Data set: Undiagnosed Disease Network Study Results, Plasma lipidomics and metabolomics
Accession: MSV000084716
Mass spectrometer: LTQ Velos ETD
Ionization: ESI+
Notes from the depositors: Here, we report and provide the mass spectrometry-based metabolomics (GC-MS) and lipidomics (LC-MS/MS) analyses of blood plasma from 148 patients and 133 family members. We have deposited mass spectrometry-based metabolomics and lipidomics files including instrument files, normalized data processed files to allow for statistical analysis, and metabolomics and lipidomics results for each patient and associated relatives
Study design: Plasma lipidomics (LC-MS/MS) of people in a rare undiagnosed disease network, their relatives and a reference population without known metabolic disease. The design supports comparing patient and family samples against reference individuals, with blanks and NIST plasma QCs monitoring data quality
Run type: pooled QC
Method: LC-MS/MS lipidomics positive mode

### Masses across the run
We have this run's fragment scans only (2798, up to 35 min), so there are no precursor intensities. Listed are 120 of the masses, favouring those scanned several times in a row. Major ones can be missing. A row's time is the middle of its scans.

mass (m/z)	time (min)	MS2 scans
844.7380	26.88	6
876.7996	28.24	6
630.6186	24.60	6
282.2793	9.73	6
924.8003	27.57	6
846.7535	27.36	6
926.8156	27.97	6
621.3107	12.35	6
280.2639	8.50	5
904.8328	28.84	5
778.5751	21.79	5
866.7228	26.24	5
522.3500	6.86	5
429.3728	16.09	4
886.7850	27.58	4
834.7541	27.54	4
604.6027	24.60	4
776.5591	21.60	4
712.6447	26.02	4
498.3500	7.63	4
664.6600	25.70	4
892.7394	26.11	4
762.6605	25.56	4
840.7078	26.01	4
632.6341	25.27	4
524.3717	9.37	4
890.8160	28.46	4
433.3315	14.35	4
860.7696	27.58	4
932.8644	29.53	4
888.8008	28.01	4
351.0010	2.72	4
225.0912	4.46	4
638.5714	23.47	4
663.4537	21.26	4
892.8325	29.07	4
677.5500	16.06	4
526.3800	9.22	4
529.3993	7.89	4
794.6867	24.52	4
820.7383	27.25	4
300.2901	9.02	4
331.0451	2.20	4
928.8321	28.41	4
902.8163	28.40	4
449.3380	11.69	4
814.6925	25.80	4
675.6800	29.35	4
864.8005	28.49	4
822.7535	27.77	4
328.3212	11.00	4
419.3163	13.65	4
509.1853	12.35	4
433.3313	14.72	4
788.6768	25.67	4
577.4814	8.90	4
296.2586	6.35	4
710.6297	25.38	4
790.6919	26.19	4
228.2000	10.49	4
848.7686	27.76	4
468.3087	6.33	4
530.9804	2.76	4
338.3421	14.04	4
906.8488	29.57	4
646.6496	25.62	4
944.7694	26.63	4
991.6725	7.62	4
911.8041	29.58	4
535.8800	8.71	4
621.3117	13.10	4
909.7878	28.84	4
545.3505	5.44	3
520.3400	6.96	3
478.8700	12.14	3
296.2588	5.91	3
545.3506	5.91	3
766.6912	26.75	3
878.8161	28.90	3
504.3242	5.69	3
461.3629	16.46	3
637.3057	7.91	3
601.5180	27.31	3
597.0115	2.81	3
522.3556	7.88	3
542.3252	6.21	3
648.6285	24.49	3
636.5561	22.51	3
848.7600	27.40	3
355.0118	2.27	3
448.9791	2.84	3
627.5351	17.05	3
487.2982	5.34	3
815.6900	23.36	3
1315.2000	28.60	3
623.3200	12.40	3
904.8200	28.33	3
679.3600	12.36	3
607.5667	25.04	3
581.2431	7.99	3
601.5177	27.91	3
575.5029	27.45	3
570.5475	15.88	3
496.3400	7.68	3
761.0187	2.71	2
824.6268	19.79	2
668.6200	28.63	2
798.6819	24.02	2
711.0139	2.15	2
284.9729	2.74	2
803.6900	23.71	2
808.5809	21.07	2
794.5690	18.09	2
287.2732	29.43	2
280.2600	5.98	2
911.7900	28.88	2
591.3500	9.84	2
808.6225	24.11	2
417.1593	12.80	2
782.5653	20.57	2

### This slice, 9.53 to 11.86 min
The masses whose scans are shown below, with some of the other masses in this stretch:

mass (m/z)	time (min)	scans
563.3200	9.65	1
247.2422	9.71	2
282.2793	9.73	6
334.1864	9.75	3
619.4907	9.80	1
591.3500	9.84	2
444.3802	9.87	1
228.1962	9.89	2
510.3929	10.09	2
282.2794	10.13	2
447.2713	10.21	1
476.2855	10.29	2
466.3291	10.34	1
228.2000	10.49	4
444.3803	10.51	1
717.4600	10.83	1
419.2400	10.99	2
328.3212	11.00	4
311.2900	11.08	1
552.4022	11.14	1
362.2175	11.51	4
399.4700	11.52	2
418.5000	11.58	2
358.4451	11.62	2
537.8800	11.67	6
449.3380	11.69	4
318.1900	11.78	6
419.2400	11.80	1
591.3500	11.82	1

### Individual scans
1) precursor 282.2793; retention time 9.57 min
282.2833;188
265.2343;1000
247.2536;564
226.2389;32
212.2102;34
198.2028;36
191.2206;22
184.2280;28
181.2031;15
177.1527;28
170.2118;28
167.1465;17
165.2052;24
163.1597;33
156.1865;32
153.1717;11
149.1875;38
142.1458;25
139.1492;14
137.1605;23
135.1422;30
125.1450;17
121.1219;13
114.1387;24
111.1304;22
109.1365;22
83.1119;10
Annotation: Tentative composition C18H36NO+. Some main peaks are unassigned, so the spectrum may be mixed.

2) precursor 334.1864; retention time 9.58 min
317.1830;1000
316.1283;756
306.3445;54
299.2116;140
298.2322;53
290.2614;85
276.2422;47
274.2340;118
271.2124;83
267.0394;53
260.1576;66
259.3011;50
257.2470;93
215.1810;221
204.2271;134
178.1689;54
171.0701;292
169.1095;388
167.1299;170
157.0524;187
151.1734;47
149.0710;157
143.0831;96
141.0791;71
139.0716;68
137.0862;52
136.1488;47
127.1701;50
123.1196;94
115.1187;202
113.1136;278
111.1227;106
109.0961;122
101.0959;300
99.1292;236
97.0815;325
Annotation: Tentative composition C15H28NO7+. A better scan would help confirm this.

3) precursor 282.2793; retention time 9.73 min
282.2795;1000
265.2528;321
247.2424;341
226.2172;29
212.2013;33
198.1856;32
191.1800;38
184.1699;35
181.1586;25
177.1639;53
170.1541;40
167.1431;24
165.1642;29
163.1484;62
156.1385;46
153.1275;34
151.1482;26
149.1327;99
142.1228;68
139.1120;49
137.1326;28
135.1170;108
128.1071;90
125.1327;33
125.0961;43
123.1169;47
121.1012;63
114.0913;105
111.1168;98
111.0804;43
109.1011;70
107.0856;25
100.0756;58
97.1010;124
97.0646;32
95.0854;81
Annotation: A weak lead: FA 18:1 amide, C18H35NO, [M+H]+.
Assigned peaks: 282.2795 C18H36NO+ precursor; 265.2528 C18H33O+ loss of NH3; 247.2424 C18H31+ loss of H2O + NH3; 226.2172 C14H28NO+ loss of C4H8; 212.2013 C13H26NO+ loss of C5H10; 198.1856 C12H24NO+ loss of C6H12; 184.1699 C11H22NO+ loss of C7H14; 181.1586 C12H21O+; 170.1541 C10H20NO+; 167.1431 C11H19O+; 165.1642 C12H21+; 156.1385 C9H18NO+; 153.1275 C10H17O+; 151.1482 C11H19+; 149.1327 C11H17+; 142.1228 C8H16NO+; 139.1120 C9H15O+; 137.1326 C10H17+; 135.1170 C10H15+; 128.1071 C7H14NO+; 125.1327 C9H17+; 125.0961 C8H13O+; 123.1169 C9H15+; 121.1012 C9H13+; 114.0913 C6H12NO+; 111.1168 C8H15+; 111.0804 C7H11O+; 109.1011 C8H13+; 107.0856 C8H11+; 100.0756 C5H10NO+; 97.1010 C7H13+; 97.0646 C6H9O+; 95.0854 C7H11+

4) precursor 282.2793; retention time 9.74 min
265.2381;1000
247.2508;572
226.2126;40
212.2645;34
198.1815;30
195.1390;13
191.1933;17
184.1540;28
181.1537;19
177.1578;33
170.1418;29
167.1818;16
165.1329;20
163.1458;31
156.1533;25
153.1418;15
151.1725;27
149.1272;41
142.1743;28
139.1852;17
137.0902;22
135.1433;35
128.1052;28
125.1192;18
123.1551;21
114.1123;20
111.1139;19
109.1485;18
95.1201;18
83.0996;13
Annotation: Tentative composition C18H36NO+. A better scan would help confirm this.

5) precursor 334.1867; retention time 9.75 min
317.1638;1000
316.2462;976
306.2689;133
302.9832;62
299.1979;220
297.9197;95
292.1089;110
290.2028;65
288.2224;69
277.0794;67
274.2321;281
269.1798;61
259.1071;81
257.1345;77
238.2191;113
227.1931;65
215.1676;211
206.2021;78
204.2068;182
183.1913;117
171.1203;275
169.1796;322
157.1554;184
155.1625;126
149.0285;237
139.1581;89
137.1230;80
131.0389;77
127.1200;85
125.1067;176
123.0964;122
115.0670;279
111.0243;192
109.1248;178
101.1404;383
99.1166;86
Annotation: Tentative composition C15H28NO7+. A better scan would help confirm this.

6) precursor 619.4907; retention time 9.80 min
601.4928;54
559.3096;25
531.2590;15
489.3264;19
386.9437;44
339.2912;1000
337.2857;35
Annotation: Ranked ion formulas (unconfirmed): C36H68NaO6+ 0.10.

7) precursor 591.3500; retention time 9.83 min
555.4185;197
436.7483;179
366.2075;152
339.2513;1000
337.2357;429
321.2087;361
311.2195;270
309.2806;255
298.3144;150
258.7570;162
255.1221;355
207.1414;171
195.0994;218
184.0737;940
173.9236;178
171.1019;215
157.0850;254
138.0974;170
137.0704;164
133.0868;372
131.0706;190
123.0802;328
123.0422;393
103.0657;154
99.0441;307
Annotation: Small ions: 171.1019 C9H15O3+, 133.0868 C6H13O3+, 131.0706 C6H11O3+, 99.0441 C5H7O2+.

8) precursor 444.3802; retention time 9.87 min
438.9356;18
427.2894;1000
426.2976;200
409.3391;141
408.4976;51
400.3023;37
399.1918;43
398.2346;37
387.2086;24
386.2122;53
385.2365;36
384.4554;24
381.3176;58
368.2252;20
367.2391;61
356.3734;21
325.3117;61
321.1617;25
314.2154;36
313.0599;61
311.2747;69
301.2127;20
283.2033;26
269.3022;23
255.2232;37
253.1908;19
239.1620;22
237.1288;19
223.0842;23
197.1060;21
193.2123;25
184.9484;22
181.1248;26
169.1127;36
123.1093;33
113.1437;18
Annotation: Likely siloxane background ion. A better scan would help confirm this.

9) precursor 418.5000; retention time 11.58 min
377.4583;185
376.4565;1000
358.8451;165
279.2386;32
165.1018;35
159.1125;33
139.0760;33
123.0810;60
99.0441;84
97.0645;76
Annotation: Small ions: 123.0810 C8H11O+, 99.0441 C5H7O2+.

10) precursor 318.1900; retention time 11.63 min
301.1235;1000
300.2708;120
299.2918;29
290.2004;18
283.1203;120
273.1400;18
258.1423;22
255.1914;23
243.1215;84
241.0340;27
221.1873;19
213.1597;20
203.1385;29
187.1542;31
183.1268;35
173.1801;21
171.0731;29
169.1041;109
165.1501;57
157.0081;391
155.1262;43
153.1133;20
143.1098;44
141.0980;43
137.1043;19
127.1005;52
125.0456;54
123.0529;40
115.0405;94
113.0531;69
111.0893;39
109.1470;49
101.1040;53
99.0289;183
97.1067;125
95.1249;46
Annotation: The ion is C15H28NO6+. A better scan would help confirm this. Some main peaks are unassigned, so the spectrum may be mixed.

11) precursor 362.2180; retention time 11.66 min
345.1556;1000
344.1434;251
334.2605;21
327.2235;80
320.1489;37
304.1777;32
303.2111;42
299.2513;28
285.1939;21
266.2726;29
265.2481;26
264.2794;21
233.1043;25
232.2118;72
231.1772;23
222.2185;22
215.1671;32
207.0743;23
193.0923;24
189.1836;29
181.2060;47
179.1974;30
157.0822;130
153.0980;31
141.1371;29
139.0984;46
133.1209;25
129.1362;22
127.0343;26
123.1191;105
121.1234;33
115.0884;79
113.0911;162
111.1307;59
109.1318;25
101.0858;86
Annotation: Tentative composition C17H32NO7+. A better scan would help confirm this.

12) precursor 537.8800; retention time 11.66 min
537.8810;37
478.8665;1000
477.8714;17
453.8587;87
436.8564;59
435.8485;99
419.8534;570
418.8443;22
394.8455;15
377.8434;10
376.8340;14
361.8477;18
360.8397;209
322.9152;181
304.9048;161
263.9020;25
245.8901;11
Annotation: Likely inorganic or metal-containing ion.

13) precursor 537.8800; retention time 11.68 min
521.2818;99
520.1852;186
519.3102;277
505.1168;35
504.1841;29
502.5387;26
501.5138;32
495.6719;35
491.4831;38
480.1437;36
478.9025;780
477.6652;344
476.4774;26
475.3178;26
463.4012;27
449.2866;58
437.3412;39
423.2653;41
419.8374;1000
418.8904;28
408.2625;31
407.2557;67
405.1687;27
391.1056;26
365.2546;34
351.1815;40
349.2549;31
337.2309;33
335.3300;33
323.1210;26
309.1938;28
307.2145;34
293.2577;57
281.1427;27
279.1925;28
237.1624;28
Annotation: Likely inorganic or metal-containing ion. A better scan would help confirm this.

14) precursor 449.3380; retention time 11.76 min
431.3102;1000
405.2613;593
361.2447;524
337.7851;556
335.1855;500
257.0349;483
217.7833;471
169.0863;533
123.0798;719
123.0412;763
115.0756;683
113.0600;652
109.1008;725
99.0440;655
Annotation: Tentative composition C26H45N2O4+. A better scan would help confirm this.

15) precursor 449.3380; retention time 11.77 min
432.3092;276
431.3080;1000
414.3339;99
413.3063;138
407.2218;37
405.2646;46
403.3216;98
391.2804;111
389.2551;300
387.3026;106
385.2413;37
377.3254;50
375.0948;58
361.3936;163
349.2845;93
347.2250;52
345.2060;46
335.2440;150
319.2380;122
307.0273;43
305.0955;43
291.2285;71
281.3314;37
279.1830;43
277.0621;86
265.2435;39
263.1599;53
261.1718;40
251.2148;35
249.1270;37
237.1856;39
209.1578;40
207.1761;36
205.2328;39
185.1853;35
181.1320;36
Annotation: Tentative composition C26H45N2O4+. A better scan would help confirm this.

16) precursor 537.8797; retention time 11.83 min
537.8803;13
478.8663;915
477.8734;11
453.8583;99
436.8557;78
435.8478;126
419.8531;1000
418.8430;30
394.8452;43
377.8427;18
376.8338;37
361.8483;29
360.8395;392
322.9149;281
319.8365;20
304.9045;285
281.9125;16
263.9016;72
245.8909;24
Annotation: Likely inorganic or metal-containing ion.

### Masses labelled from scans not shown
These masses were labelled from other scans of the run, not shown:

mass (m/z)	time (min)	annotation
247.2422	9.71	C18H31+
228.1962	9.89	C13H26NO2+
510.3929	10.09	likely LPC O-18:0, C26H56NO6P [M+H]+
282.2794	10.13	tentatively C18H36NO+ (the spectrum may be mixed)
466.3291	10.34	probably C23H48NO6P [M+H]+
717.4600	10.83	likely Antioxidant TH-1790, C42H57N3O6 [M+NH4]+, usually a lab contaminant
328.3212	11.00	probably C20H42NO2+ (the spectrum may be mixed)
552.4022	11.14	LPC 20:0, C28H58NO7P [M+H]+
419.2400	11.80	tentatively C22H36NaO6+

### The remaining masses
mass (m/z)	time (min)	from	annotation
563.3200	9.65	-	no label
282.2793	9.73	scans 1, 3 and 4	tentatively FA 18:1 amide, C18H35NO [M+H]+, usually a lab contaminant
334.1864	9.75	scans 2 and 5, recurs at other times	tentatively C15H28NO7+ (perhaps background, or a peak's tail)
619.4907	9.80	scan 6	no label
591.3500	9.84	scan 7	no label
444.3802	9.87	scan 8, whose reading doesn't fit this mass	no label
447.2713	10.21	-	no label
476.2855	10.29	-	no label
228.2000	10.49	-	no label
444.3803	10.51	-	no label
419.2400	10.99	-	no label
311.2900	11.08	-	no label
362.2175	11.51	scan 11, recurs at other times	tentatively C17H32NO7+ (perhaps background, or a peak's tail)
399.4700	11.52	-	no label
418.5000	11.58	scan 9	no label
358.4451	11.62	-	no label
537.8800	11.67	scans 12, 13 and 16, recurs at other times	probably an inorganic or metal-containing ion (perhaps background, or a peak's tail)
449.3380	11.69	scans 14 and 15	tentatively C26H45N2O4+
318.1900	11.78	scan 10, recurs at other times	probably C15H28NO6+ (the spectrum may be mixed) (perhaps background, or a peak's tail)
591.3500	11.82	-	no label